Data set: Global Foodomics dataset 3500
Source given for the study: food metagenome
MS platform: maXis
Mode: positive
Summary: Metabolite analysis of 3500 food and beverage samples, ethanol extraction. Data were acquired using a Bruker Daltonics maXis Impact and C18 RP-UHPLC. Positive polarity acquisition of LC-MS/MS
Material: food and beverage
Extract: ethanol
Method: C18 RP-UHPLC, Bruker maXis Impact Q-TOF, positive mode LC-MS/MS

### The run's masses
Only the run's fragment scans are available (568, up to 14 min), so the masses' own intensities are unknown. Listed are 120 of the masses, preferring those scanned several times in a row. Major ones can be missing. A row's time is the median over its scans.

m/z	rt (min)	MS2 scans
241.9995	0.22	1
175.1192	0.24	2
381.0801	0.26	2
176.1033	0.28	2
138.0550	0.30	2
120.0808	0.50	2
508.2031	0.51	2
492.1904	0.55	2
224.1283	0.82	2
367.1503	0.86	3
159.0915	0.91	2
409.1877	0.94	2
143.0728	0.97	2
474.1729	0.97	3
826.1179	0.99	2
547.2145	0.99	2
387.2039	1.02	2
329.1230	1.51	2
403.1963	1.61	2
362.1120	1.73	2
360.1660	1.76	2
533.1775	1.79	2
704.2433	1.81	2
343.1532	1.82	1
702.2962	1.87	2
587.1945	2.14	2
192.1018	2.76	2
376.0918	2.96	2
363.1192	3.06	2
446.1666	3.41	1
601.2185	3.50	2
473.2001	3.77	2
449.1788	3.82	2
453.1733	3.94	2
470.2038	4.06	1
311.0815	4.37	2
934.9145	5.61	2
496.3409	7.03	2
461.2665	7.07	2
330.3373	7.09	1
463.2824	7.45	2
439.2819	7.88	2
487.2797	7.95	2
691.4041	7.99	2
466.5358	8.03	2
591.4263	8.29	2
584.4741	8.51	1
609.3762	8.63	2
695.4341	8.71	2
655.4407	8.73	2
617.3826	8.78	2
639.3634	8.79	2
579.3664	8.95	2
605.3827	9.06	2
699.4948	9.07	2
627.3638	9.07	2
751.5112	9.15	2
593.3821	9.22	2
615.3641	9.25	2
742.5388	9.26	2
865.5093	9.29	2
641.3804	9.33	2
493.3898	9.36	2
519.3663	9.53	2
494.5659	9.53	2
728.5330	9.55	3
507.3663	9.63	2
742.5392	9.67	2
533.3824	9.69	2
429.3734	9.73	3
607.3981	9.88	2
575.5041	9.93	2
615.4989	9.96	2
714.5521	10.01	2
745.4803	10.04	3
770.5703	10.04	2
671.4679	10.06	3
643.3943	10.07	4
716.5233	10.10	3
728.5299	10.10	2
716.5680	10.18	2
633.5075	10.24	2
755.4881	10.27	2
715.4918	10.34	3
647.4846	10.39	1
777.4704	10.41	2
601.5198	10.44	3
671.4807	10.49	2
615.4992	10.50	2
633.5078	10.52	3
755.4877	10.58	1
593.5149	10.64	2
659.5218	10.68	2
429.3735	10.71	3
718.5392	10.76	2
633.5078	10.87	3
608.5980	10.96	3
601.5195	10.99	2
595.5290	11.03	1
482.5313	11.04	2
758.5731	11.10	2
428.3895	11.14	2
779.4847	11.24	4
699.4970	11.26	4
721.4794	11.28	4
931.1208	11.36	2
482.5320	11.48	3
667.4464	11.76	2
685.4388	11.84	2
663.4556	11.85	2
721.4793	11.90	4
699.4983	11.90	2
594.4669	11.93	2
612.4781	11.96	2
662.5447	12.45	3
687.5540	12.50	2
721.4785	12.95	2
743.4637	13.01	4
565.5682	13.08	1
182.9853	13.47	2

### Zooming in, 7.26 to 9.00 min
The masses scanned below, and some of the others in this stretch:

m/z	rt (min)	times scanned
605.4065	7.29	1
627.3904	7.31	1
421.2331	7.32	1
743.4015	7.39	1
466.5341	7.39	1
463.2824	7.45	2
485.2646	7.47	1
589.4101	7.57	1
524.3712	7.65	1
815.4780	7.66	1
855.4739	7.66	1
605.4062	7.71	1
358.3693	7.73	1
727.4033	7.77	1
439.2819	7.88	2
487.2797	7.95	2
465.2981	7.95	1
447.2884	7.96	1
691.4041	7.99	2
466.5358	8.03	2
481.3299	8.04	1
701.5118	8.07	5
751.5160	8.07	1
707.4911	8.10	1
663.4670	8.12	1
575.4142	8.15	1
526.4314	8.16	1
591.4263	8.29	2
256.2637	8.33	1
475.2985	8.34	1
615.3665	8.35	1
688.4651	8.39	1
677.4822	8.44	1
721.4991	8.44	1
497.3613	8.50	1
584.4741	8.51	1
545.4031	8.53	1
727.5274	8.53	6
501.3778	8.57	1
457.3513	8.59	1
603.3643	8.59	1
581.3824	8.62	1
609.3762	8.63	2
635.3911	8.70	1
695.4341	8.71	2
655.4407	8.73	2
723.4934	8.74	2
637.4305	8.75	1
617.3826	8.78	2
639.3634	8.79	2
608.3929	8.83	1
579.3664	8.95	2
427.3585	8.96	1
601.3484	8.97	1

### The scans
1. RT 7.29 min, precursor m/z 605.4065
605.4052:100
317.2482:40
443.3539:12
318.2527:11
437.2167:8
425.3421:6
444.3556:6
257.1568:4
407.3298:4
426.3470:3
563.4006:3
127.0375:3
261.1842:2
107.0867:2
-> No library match. Formula: undetermined. Neutral losses: C6H10O5 to 443.3539, C6H12O6 to 425.3421.

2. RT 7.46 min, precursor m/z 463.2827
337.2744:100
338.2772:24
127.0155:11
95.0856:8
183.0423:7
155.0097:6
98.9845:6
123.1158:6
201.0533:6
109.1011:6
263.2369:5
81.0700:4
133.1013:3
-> Tentatively CCCCCC=CCC=CCCCCCCCC(=O)OCC(O)COP(=O)(O)OCC or a related isomer (C23H43O7P, [M+H]+). Likely class: Glycerophospholipids.
Peak formulas, by exact mass:
m/z 81.0700 C6H9+
m/z 95.0856 C7H11+
m/z 98.9845 H4O4P+
m/z 109.1011 C8H13+
m/z 127.0155 C2H8O4P+
m/z 155.0097 C3H8O5P+
m/z 183.0423 C5H12O5P+
m/z 201.0533 C5H14O6P+
m/z 263.2369 C18H31O+
m/z 337.2744 C21H37O3+
Possible structures for C23H43O7P [M+H]+ (probability):
0.41 CCCCCC=CCC=CCCCCCCCC(=O)OCC(O)COP(=O)(O)OCC
0.05 CCCCCC=CCC=CCCCCCCCC(=O)OC(CO)COP(=O)(O)OCC (in silico)
0.54 not listed

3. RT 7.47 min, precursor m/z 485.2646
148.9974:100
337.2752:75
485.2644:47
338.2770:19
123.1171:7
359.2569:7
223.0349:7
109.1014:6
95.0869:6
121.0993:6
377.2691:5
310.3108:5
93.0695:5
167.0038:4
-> Elutes with scan 2, and the two masses fit one molecule, C23H43O7P, as [M+H]+ there and [M+Na]+ here. Tentatively CCCCCC=CCC=CCCCCCCCC(=O)OCC(O)COP(=O)(O)OCC or a related isomer (C23H43O7P, [M+Na]+).
Peak formulas, by exact mass:
m/z 93.0695 C7H9+
m/z 109.1014 C8H13+
m/z 123.1171 C9H15+
m/z 148.9974 C2H7NaO4P+
m/z 223.0349 C5H13NaO6P+
m/z 337.2752 C21H37O3+
m/z 359.2569 C21H36NaO3+
m/z 377.2691 C23H37O4+
m/z 485.2644 C23H43NaO7P+ precursor
Possible structures for C23H43O7P [M+Na]+ (probability):
0.35 CCCCCC=CCC=CCCCCCCCC(=O)OCC(O)COP(=O)(O)OCC
0.07 CCCCCC=CCC=CCCCCCCCC(=O)OCC(O)COP(=O)(OC)OC (in silico)
0.58 not listed

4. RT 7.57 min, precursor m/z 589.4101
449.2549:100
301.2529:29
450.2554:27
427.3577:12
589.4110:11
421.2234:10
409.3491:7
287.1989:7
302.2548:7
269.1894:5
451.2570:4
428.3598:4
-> Tentative composition C35H57O7+.
Peak formulas, by exact mass:
m/z 269.1894 C19H25O+
m/z 301.2529 C21H33O+
m/z 421.2234 C23H33O7+
m/z 427.3577 C29H47O2+
m/z 449.2549 C25H37O7+
m/z 589.4110 C35H57O7+ precursor

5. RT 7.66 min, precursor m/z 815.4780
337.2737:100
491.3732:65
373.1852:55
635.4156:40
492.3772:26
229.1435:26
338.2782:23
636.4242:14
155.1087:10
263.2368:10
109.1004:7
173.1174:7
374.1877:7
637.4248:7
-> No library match. Formula: undetermined. Neutral losses: C6H12O6 to 635.4156, C12H20O10 to 491.3732. Fragments with one fitting formula: 173.1174 C9H17O3+.

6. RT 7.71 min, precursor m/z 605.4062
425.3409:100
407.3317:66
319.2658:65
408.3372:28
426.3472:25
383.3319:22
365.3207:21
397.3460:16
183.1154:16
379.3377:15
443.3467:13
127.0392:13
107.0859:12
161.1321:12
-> Tentative composition C35H57O8+.
Peak formulas, by exact mass:
m/z 107.0859 C8H11+
m/z 127.0392 C6H7O3+
m/z 161.1321 C12H17+
m/z 365.3207 C27H41+
m/z 379.3377 C28H43+
m/z 383.3319 C27H43O+
m/z 397.3460 C28H45O+
m/z 407.3317 C29H43O+
m/z 425.3409 C29H45O2+

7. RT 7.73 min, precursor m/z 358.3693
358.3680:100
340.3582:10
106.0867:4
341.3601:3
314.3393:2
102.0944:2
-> Ion formula C22H48NO2+; adduct and structure open. This scan alone may not settle the call.
Peak formulas, by exact mass:
m/z 340.3582 C22H46NO+
m/z 358.3680 C22H48NO2+ precursor

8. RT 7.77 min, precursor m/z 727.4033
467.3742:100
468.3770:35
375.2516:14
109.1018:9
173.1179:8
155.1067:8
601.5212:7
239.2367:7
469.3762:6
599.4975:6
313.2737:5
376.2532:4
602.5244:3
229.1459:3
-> Likely the lipid PI 25:1;O (C34H63O14P, [M+H]+).
Peak formulas, by exact mass:
m/z 109.1018 C8H13+
m/z 155.1067 C9H15O2+
m/z 173.1179 C9H17O3+
m/z 239.2367 C16H31O+
m/z 313.2737 C19H37O3+
m/z 375.2516 C23H35O4+
m/z 467.3742 C28H51O5+

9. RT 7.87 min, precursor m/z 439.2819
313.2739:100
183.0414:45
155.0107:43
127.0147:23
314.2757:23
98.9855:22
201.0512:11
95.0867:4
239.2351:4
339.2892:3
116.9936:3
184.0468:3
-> Tentatively CCCCCCCCCCCCCCCC(=O)OCC(O)COP(=O)(O)OCC or a related isomer (C21H43O7P, [M+H]+). Likely class: Glycerophospholipids.
Peak formulas, by exact mass:
m/z 127.0147 C2H8O4P+
m/z 155.0107 C3H8O5P+
m/z 183.0414 C5H12O5P+
m/z 313.2739 C19H37O3+

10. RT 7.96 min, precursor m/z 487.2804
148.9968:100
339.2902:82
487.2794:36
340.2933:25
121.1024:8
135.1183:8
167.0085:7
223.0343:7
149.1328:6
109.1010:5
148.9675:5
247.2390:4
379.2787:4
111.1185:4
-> Ion C23H45NaO7P+, likely [M+Na]+ of C23H45O7P; structure open.
Peak formulas, by exact mass:
m/z 109.1010 C8H13+
m/z 148.9968 C2H7NaO4P+
m/z 149.1328 C11H17+
m/z 167.0085 C2H9NaO5P+
m/z 223.0343 C5H13NaO6P+
m/z 339.2902 C21H39O3+
m/z 487.2794 C23H45NaO7P+ precursor
Possible structures for C23H45O7P [M+Na]+ (probability):
0.45 CCCCCCCCC=CCCCCCCCC(=O)OCC(O)COP(=O)(O)OCC
0.25 CCCCCCCCC=CCCCCCCCC(=O)OCC(O)COP(=O)(OC)OC
0.30 not listed

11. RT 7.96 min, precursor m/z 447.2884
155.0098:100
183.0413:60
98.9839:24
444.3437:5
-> Tentative composition C23H44O6P+. This ion alone may not settle the call.
Peak formulas, by exact mass:
m/z 98.9839 H4O4P+
m/z 155.0098 C3H8O5P+
m/z 183.0413 C5H12O5P+

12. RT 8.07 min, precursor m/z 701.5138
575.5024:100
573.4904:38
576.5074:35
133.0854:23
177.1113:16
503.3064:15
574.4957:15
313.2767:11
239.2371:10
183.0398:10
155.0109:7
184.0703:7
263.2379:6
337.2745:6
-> Tentatively 1-palmitoyl-2-linoleoyl-glycero-3-phosphoethanol, CCCCCC=CCC=CCCCCCCCC(=O)OC(COC(=O)CCCCCCCCCCCCCCC)COP(=O)(O)OCC or a related isomer (C39H73O8P, [M+H]+). Likely class: Glycerophospholipids.
Peak formulas, by exact mass:
m/z 155.0109 C3H8O5P+
m/z 239.2371 C16H31O+
m/z 263.2379 C18H31O+
m/z 337.2745 C21H37O3+
m/z 573.4904 C37H65O4+
m/z 575.5024 C37H67O4+

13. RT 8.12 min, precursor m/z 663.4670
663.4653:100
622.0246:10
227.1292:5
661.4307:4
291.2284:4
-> Tentative composition C33H68NaO11+. This ion alone may not settle the call.

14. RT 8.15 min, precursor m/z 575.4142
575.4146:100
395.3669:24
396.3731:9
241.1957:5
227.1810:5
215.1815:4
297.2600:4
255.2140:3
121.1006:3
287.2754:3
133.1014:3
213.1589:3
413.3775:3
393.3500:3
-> Tentative composition C35H59O4S+.
Peak formulas, by exact mass:
m/z 121.1006 C9H13+
m/z 133.1014 C10H13+
m/z 241.1957 C18H25+
m/z 255.2140 C16H31S+
m/z 287.2754 C18H39S+
m/z 297.2600 C19H37S+
m/z 393.3500 C29H45+
m/z 395.3669 C29H47+
m/z 413.3775 C29H49O+
m/z 575.4146 C35H59O4S+ precursor

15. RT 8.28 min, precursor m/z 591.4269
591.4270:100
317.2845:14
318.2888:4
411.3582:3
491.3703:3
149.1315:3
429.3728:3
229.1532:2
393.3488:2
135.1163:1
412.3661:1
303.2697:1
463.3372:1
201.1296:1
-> Tentative composition C35H59O7+. This scan alone may not settle the call.
Peak formulas, by exact mass:
m/z 135.1163 C10H15+
m/z 149.1315 C11H17+
m/z 303.2697 C21H35O+
m/z 317.2845 C22H37O+
m/z 429.3728 C29H49O2+
m/z 591.4270 C35H59O7+ precursor

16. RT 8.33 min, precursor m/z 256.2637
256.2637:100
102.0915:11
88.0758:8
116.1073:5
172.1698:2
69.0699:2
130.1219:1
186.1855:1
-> Level 3: C16H33NO | [M+H]+ | Palmitamide or isomer | CCCCCCCCCCCCCCCC(N)=O Branching and double-bond position are not determined by this spectrum. Class: Lipids and lipid-like molecules > Fatty Acyls.
Peak formulas, by exact mass:
m/z 69.0699 C5H9+
m/z 88.0758 C4H10NO+
m/z 102.0915 C5H12NO+
m/z 116.1073 C6H14NO+
m/z 130.1219 C7H16NO+
m/z 172.1698 C10H22NO+
m/z 186.1855 C11H24NO+
m/z 256.2637 C16H34NO+ precursor

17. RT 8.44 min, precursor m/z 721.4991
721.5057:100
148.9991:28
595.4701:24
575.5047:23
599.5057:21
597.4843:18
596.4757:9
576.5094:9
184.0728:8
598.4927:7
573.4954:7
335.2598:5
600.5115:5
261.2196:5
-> Ion C38H74O10P+, likely [M+H]+ of C38H73O10P; structure open. This scan alone may not settle the call.
Peak formulas, by exact mass:
m/z 148.9991 C4H6O4P+
m/z 335.2598 C21H35O3+
m/z 575.5047 C37H67O4+
m/z 595.4701 C32H68O7P+
m/z 597.4843 C32H70O7P+
m/z 721.5057 C38H74O10P+ precursor

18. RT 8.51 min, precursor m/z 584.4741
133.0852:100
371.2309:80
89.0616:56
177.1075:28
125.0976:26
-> Tentative composition C30H66NO9+. This scan alone may not settle the call.

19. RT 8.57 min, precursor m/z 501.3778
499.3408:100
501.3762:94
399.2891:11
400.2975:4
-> Tentative composition C26H54NaO7+. This ion alone may not settle the call.

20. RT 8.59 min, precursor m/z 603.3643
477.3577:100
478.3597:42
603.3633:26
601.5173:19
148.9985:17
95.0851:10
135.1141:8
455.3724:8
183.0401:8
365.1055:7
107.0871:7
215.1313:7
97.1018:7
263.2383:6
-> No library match. Formula: undetermined. Fragments with one fitting formula: 97.1018 C7H13+, 95.0851 C7H11+.

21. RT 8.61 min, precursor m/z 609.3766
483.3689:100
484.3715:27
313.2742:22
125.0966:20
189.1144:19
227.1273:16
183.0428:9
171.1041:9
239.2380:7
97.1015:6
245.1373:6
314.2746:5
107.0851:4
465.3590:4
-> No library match. Formula: undetermined. Fragments with one fitting formula: 125.0966 C8H13O+, 97.1015 C7H13+.

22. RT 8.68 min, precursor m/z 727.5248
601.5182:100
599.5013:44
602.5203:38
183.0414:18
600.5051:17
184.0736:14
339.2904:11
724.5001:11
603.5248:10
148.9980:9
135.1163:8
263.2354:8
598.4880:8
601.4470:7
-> Tentatively CCCCCC=CCC=CCCCCCCCC(=O)OC(COC(=O)CCCCCCCC=CCCCCCCCC)COP(=O)(O)OCC or a related isomer (C41H75O8P, [M+H]+).
Peak formulas, by exact mass:
m/z 135.1163 C10H15+
m/z 183.0414 C5H12O5P+
m/z 339.2904 C21H39O3+
m/z 599.5013 C39H67O4+
m/z 601.5182 C39H69O4+

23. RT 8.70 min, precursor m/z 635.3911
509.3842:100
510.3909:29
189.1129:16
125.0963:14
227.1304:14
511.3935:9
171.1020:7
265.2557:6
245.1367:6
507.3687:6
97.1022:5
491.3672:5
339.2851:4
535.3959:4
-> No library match. Formula: undetermined. Fragments with one fitting formula: 171.1020 C9H15O3+, 125.0963 C8H13O+.

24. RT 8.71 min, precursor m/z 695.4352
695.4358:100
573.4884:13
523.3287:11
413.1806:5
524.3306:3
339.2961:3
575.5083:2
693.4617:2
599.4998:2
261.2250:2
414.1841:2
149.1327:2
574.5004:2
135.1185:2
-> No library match. Formula: undetermined. Fragments with one fitting formula: 149.1327 C11H17+.

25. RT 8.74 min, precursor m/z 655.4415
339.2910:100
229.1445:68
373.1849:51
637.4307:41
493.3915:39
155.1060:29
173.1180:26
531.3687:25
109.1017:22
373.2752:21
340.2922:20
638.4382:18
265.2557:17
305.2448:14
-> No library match. Formula: undetermined. Neutral losses: H2O to 637.4307. Fragments with one fitting formula: 173.1180 C9H17O3+, 109.1017 C8H13+.

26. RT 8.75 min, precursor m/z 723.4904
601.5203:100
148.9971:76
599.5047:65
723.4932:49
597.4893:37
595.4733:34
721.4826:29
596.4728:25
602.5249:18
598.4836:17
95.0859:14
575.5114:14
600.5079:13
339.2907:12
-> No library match. Formula: undetermined. Fragments with one fitting formula: 95.0859 C7H11+.

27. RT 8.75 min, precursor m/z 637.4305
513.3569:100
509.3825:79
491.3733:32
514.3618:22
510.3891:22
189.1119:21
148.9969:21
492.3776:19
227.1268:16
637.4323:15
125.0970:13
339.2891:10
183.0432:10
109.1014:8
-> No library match. Formula: undetermined. Neutral losses: C6H10O4 to 491.3733. Fragments with one fitting formula: 109.1014 C8H13+.

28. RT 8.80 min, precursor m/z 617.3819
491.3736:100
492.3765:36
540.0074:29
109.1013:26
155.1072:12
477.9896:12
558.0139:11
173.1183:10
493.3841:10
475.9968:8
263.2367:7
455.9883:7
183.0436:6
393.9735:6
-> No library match. Formula: undetermined. Fragments with one fitting formula: 155.1072 C9H15O2+, 109.1013 C8H13+.

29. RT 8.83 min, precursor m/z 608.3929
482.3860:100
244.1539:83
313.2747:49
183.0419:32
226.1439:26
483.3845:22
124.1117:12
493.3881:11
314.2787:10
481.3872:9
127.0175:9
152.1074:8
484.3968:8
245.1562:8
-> A weak lead: LPS 24:1, C30H58NO9P, [M+H]+. This scan alone may not settle the call.
Peak formulas, by exact mass:
m/z 124.1117 C8H14N+
m/z 152.1074 C9H14NO+
m/z 183.0419 C5H12O5P+
m/z 226.1439 C12H20NO3+
m/z 244.1539 C12H22NO4+
m/z 313.2747 C19H37O3+
m/z 481.3872 C29H53O5+
m/z 482.3860 C28H52NO5+

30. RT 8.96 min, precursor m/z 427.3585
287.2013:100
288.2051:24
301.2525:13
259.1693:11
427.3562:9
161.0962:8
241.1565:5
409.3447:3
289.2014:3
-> Tentative composition C29H47O2+. This scan alone may not settle the call.
Peak formulas, by exact mass:
m/z 161.0962 C11H13O+
m/z 259.1693 C17H23O2+
m/z 287.2013 C19H27O2+
m/z 301.2525 C21H33O+
m/z 427.3562 C29H47O2+ precursor
Possible structures for C29H46O2 [M+H]+ (probability):
0.12 CC1C(=O)CCC2(C)C1CCC1(C)C2CCC2C3C4OCC3(CCC4(C)C)CCC21C
0.08 CC1(C)CCC23CCC4(C)C(CCC5C6(C)CCC(=O)C(C)(C)C6CCC54C)C2C1O3
0.80 not listed

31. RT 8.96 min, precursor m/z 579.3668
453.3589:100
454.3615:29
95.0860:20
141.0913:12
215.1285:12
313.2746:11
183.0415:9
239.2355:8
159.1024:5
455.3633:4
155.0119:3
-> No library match. Formula: undetermined. Fragments with one fitting formula: 141.0913 C8H13O2+, 95.0860 C7H11+.

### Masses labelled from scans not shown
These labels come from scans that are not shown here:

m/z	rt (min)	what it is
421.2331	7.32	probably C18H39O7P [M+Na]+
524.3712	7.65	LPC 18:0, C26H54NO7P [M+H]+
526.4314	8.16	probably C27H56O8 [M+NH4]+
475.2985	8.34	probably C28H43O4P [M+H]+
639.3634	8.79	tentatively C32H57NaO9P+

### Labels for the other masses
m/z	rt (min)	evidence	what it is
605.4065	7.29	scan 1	no label
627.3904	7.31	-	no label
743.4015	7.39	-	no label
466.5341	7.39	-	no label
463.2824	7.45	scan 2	tentatively CCCCCC=CCC=CCCCCCCCC(=O)OCC(O)COP(=O)(O)OCC or an isomer, C23H43O7P [M+H]+
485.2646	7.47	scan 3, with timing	probably [M+Na]+ of the molecule that gives 463.2824 (tentatively CCCCCC=CCC=CCCCCCCCC(=O)OCC(O)COP(=O)(O)OCC or an isomer)
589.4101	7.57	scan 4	tentatively C35H57O7+
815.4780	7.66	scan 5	no label
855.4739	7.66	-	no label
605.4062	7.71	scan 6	tentatively C35H57O8+
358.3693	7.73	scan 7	probably C22H48NO2+
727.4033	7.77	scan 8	likely PI 25:1;O, C34H63O14P [M+H]+
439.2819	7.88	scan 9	tentatively CCCCCCCCCCCCCCCC(=O)OCC(O)COP(=O)(O)OCC or an isomer, C21H43O7P [M+H]+
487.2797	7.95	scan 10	probably C23H45O7P [M+Na]+
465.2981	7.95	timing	probably [M+H]+ of the molecule that gives 487.2797 (C23H45O7P)
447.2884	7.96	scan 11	tentatively C23H44O6P+
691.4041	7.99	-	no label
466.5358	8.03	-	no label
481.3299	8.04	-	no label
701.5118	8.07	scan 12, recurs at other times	tentatively 1-palmitoyl-2-linoleoyl-glycero-3-phosphoethanol or an isomer, C39H73O8P [M+H]+ (perhaps background, or a peak's tail)
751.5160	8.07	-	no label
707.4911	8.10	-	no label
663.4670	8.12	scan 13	tentatively C33H68NaO11+
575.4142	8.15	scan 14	tentatively C35H59O4S+
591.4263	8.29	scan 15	tentatively C35H59O7+
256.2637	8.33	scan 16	tentatively Palmitamide or an isomer, C16H33NO [M+H]+, usually a lab contaminant
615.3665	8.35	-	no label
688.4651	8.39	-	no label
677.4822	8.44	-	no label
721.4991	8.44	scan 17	probably C38H73O10P [M+H]+
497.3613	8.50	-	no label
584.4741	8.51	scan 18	tentatively C30H66NO9+
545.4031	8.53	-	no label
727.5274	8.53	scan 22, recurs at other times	tentatively CCCCCC=CCC=CCCCCCCCC(=O)OC(COC(=O)CCCCCCCC=CCCCCCCCC)COP(=O)(O)OCC or an isomer, C41H75O8P [M+H]+ (perhaps background, or a peak's tail)
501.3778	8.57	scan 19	tentatively C26H54NaO7+
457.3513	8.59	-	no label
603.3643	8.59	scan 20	no label
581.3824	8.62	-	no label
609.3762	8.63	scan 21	no label
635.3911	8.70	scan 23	no label
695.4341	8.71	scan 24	no label
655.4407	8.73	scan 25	no label
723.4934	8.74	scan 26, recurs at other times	no label (perhaps background, or a peak's tail)
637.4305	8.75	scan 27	no label
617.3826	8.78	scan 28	no label
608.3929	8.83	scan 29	tentatively LPS 24:1, C30H58NO9P [M+H]+
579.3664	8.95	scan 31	no label
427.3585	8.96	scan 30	tentatively C29H47O2+
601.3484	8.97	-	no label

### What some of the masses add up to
- At 7.45 min, 2 masses probably come from one molecule, tentatively CCCCCC=CCC=CCCCCCCCC(=O)OCC(O)COP(=O)(O)OCC or an isomer (C23H43O7P): 463.2824 [M+H]+ and 485.2646 [M+Na]+.
- At 7.95 min, 2 masses probably come from one molecule, C23H45O7P: 487.2797 [M+Na]+ and 465.2981 [M+H]+.